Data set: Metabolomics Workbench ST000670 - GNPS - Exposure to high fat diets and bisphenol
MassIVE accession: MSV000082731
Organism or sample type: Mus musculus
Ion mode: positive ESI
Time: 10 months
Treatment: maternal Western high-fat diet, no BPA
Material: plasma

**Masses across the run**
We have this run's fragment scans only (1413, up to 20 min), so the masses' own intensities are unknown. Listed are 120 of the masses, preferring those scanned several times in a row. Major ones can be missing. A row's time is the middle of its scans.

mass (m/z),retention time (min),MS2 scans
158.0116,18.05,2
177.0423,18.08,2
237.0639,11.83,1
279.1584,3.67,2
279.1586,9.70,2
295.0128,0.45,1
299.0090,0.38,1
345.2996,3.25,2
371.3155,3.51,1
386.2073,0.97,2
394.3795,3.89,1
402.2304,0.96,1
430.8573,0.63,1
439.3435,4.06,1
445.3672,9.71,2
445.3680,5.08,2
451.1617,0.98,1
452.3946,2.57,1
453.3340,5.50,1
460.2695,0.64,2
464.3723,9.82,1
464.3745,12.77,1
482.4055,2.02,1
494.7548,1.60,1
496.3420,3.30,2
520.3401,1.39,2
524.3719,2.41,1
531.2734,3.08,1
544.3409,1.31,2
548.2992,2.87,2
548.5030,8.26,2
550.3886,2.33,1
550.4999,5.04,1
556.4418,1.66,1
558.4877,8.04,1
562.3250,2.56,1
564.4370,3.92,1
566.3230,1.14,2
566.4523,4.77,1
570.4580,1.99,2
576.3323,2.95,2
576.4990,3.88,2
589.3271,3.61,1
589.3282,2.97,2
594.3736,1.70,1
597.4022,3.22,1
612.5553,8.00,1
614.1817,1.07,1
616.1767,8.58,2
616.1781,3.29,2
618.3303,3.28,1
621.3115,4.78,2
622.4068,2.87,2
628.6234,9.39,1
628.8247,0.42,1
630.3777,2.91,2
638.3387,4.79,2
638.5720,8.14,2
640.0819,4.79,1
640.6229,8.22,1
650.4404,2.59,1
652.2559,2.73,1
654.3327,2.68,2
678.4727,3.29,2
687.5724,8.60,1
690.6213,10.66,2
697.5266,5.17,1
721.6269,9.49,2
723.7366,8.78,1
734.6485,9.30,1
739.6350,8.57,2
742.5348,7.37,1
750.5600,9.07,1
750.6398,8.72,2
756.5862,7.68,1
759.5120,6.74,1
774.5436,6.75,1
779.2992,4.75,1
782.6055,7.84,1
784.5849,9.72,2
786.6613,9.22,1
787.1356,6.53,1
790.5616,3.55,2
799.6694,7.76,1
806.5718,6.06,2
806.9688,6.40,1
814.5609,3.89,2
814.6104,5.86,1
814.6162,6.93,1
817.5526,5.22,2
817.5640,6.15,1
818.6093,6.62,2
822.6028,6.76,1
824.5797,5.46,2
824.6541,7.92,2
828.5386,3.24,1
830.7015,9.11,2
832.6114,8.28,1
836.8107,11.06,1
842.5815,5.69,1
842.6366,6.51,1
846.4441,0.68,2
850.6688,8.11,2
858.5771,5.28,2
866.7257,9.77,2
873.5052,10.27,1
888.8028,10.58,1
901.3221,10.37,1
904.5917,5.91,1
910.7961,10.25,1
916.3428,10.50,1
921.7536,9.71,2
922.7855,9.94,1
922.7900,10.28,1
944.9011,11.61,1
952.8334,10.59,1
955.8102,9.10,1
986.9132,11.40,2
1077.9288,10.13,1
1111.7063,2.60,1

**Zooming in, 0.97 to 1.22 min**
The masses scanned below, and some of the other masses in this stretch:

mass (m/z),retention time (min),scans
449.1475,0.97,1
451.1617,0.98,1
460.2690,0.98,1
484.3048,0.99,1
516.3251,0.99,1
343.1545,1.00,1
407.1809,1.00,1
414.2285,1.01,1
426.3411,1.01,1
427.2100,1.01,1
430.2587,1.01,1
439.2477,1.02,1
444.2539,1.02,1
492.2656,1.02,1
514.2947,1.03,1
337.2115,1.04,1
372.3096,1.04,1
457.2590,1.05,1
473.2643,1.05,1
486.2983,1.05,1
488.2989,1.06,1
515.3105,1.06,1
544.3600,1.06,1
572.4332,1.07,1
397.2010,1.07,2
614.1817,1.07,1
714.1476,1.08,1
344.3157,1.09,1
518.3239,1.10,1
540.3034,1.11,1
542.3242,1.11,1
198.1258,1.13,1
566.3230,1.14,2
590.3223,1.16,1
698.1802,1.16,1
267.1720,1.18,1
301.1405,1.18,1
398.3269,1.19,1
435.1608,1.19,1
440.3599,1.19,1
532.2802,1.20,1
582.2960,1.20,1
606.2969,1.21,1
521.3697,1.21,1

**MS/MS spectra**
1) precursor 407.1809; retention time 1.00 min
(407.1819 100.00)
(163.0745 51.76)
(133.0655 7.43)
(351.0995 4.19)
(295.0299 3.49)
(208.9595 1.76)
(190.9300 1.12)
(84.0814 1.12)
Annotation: Ion formula probably C23H28NaO5+. This ion alone may not settle the call.
Annotated peaks:
  m/z 133.0655 C9H9O+
  m/z 163.0745 C10H11O2+
  m/z 407.1819 C23H28NaO5+ precursor

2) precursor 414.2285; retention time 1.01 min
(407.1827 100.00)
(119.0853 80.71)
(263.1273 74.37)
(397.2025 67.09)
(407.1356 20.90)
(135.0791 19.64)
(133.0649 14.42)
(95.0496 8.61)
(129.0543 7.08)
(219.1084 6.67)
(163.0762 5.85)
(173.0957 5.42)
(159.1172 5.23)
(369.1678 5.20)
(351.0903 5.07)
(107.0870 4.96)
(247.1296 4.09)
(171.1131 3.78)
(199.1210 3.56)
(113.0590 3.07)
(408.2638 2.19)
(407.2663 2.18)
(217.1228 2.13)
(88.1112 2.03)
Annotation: Neutral losses: NH3 to 397.2025. By mass alone: 159.1172 C12H15+.

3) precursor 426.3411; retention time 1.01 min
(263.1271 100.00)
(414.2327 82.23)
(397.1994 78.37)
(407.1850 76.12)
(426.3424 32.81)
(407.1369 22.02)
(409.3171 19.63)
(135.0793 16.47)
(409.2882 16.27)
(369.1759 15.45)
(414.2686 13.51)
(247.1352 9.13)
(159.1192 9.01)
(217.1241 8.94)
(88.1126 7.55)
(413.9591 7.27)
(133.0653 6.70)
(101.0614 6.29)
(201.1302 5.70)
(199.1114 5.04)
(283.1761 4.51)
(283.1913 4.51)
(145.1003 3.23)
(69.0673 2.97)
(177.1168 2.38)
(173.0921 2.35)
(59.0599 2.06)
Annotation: Ion formula probably C21H48NO7+. A better scan would help confirm this. Much of the strong signal is not assigned to this ion.

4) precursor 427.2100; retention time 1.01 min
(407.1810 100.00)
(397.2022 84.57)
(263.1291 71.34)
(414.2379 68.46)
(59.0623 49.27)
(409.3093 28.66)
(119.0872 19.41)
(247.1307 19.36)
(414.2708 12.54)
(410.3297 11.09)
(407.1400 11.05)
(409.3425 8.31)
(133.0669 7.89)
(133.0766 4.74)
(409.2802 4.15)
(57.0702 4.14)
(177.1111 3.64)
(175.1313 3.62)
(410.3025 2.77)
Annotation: Candidate ion formulas, none certain: C18H36O9P+, score 0.18.

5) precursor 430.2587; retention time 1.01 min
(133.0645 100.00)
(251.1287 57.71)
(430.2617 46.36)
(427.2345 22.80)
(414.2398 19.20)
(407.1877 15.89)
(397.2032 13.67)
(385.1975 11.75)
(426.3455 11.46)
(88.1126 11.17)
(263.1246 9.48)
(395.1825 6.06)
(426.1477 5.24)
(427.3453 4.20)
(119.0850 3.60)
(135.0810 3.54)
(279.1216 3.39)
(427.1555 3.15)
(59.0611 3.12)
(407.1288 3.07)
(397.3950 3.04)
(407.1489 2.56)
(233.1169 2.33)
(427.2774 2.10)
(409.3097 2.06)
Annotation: Neutral losses: C2H7N to 385.1975. By mass alone: 88.1126 C5H14N+. Candidate ion formulas, none certain: C25H36NO5+, score 0.36.

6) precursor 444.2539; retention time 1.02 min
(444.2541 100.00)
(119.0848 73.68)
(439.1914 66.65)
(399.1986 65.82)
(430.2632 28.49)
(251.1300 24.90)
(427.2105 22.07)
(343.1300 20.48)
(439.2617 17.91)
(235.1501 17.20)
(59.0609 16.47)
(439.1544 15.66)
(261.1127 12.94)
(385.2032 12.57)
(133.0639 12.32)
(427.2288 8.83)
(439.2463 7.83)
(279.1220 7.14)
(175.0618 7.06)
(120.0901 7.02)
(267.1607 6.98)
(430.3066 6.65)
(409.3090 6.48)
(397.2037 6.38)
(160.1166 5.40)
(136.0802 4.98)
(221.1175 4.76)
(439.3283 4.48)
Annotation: Neutral losses: NH3 to 427.2288. By mass alone: 59.0609 C2H7N2+.

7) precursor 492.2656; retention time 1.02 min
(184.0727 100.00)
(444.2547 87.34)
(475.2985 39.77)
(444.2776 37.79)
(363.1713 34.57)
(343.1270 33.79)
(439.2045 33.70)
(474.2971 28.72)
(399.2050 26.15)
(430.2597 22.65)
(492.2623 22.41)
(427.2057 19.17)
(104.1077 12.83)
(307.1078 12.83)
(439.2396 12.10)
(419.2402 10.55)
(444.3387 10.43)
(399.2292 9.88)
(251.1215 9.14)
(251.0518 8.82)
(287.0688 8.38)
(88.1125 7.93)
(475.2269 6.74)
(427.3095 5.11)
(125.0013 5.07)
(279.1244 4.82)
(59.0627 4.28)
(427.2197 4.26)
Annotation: By mass alone: 104.1077 C5H14NO+, 88.1125 C5H14N+.

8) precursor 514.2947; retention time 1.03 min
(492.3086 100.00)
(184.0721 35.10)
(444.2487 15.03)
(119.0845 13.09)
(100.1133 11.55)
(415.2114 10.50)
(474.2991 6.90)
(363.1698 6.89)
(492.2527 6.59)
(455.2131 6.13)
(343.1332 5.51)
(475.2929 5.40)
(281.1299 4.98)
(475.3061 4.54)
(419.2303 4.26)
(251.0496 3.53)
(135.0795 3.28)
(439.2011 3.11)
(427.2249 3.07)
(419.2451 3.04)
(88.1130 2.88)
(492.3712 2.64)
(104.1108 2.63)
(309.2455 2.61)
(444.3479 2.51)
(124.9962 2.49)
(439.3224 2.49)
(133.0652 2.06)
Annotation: Ion formula probably C24H46NNaO7P+. This ion alone may not settle the call.

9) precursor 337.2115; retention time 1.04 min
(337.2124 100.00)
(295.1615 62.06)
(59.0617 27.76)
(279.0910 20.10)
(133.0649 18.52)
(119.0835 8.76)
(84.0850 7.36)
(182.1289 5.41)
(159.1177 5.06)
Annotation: By mass alone: 159.1177 C12H15+, 59.0617 C2H7N2+.

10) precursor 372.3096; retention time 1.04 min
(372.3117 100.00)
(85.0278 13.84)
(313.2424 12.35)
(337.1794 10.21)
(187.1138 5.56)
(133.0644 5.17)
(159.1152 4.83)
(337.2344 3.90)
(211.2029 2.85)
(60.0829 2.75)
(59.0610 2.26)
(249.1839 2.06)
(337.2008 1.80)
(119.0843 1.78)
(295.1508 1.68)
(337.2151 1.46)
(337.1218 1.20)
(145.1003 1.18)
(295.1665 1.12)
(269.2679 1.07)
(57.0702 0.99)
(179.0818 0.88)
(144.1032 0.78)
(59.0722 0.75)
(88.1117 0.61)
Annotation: Ion formula probably C21H42NO4+.

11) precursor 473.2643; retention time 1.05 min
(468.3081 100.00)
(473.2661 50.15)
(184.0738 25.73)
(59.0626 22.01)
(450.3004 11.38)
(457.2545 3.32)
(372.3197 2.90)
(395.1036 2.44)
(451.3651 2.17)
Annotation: Ion formula probably C22H43NaO7P+. This ion alone may not settle the call. Much of the strong signal is not assigned to this ion.

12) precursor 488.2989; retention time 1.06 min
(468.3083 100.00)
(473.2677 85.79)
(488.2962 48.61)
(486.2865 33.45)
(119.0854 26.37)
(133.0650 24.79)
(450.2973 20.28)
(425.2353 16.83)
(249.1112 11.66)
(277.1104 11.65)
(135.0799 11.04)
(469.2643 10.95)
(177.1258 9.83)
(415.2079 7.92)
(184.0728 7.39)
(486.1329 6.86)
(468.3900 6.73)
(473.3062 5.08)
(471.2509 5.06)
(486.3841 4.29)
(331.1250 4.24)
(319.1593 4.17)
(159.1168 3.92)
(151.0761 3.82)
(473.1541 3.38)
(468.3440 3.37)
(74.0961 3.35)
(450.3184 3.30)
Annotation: Ion formula probably C28H42NO6+. A better scan would help confirm this.

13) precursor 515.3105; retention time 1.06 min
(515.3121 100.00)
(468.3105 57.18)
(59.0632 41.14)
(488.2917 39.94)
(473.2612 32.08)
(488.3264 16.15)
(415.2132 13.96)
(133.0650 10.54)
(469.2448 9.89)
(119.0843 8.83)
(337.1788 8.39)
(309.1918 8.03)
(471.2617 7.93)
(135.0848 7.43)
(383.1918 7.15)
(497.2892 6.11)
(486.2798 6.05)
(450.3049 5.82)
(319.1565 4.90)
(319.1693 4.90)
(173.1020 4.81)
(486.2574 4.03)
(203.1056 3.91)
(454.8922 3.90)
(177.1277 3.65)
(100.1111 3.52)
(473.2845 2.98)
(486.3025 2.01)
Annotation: Neutral losses: C3H6 to 473.2612. By mass alone: 173.1020 C6H13N4O2+, 100.1111 C6H14N+.

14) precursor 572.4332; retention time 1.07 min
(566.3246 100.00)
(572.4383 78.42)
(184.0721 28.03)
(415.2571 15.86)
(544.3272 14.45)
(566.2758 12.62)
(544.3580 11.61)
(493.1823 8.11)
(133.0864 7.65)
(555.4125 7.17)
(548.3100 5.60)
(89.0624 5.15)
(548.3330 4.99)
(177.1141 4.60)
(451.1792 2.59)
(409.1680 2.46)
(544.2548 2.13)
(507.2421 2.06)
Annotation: Ion formula probably C28H62NO10+. A better scan would help confirm this. Much of the strong signal is not assigned to this ion.

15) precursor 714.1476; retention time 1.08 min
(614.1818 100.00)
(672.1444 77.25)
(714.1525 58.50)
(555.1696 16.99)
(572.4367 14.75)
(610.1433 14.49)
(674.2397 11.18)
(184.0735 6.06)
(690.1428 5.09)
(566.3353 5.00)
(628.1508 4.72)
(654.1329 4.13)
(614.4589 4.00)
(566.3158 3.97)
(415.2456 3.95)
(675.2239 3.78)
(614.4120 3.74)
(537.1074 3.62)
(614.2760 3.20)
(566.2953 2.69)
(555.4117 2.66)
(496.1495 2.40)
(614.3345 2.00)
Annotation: Candidate ion formulas, none certain: C22H37NO23P+, score 0.08.

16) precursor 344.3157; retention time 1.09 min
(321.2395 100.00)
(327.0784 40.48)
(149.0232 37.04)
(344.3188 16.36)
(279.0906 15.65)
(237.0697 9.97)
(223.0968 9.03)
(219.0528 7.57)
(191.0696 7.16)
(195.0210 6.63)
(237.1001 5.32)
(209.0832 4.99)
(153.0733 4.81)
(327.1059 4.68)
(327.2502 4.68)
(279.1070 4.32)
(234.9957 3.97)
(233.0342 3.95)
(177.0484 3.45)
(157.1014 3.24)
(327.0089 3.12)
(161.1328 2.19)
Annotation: Ion formula probably C20H42NO3+. Much of the strong signal is not assigned to this ion.

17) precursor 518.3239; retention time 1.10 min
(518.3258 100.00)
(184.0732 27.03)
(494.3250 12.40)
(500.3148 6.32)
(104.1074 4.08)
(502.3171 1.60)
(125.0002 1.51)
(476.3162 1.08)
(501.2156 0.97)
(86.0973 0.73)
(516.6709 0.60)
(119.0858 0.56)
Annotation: LPC 18:3, C26H48NO7P, [M+H]+; lysophosphatidylcholine by its class-specific fragments. The chain is known only by its carbons and double bonds.
Annotated peaks:
  m/z 104.1074 C5H14NO+
  m/z 125.0002 C2H6O4P+
  m/z 184.0732 C5H15NO4P+
  m/z 500.3148 C26H47NO6P+ loss of H2O
  m/z 518.3258 C26H49NO7P+ precursor

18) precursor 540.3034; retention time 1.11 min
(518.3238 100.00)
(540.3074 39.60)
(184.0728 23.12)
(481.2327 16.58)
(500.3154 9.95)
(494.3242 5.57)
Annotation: Elutes with scan 17, and the two masses fit one molecule, C26H48NO7P, as [M+H]+ there and [M+Na]+ here. The ion is then C26H48NNaO7P+.

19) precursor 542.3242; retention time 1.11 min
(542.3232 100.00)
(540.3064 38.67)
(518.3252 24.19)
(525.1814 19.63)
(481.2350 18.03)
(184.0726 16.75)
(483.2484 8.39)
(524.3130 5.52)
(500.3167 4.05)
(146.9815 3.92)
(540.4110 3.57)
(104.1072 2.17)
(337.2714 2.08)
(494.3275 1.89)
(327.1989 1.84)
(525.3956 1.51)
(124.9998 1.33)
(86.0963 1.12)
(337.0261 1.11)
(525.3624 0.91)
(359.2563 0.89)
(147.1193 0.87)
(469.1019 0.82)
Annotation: Ion formula probably C26H50NNaO7P+.

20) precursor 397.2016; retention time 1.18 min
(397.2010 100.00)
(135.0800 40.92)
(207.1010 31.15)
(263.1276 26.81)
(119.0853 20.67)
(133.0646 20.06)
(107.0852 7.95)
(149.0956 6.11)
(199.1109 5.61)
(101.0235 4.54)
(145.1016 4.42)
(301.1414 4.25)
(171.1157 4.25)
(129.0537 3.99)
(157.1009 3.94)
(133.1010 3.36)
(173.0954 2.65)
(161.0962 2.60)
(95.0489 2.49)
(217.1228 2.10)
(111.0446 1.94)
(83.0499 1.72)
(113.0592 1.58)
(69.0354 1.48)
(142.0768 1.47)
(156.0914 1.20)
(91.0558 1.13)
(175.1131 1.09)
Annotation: Ion formula probably C24H29O5+.
Annotated peaks:
  m/z 83.0499 C5H7O+
  m/z 95.0489 C6H7O+
  m/z 101.0235 C4H5O3+
  m/z 107.0852 C8H11+
  m/z 111.0446 C6H7O2+
  m/z 119.0853 C9H11+
  m/z 129.0537 C6H9O3+
  m/z 133.0646 C9H9O+
  m/z 133.1010 C10H13+
  m/z 135.0800 C9H11O+
  m/z 145.1016 C11H13+
  m/z 149.0956 C10H13O+
  m/z 157.1009 C12H13+
  m/z 161.0962 C11H13O+
  m/z 171.1157 C13H15+
  m/z 173.0954 C12H13O+
  m/z 199.1109 C14H15O+
  m/z 207.1010 C12H15O3+
  m/z 217.1228 C14H17O2+
  m/z 263.1276 C15H19O4+
  m/z 301.1414 C18H21O4+ loss of C6H8O
  m/z 397.2010 C24H29O5+ precursor
Structure candidates for C24H30O6 [M+H-H2O]+, most likely first:
  Dimethyldibenzylidene sorbitol, Cc1ccc(C2OC3COC(c4ccc(C)c(C)c4)OC3C(C(O)CO)O2)cc1C (10%)
  Cc1cc(C)cc(C2OC3COC(c4cc(C)cc(C)c4)OC3C(C(O)CO)O2)c1 (3%)
  not listed (87%)

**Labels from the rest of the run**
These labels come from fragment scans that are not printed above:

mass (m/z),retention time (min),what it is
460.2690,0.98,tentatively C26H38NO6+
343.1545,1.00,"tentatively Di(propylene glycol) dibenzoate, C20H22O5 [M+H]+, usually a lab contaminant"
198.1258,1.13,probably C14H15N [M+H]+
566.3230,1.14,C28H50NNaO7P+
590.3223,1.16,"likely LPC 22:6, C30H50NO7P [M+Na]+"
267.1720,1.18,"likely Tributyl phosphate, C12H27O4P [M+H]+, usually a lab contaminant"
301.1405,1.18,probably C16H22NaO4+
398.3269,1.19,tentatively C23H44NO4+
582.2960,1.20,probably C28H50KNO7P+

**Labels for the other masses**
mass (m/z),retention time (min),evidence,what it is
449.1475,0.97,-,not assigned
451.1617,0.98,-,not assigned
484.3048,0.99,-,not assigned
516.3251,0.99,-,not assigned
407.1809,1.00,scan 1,tentatively C23H28NaO5+
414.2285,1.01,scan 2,not assigned
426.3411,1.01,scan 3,tentatively C21H48NO7+ (the spectrum may be mixed)
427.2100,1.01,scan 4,not assigned
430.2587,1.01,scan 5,not assigned
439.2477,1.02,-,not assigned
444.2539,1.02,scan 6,not assigned
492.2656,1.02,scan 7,not assigned
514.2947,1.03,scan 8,tentatively C24H46NNaO7P+
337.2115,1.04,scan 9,not assigned
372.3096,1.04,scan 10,tentatively C21H42NO4+
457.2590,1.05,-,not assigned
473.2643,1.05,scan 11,tentatively C22H43NaO7P+ (the spectrum may be mixed)
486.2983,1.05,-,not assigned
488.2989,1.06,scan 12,tentatively C28H42NO6+
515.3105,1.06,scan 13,not assigned
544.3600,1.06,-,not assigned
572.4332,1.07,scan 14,tentatively C28H62NO10+ (the spectrum may be mixed)
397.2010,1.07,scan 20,tentatively C24H29O5+
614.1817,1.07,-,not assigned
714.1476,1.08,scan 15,not assigned
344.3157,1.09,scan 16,tentatively C20H42NO3+ (the spectrum may be mixed)
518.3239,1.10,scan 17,"LPC 18:3, C26H48NO7P [M+H]+"
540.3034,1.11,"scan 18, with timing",probably [M+Na]+ of the molecule that gives 518.3239 (LPC 18:3)
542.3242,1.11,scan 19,tentatively C26H50NNaO7P+
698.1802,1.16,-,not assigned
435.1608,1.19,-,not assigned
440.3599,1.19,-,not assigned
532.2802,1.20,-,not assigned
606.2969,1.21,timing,probably [M+K]+ of the molecule that gives 590.3223 (likely LPC 22:6)
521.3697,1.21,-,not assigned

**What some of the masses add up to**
- At 1.10 min, 2 masses probably come from one molecule, LPC 18:3 (C26H48NO7P): 518.3239 [M+H]+ and 540.3034 [M+Na]+.
- At 1.16 min, 2 masses probably come from one molecule, likely LPC 22:6 (C30H50NO7P): 590.3223 [M+Na]+ and 606.2969 [M+K]+.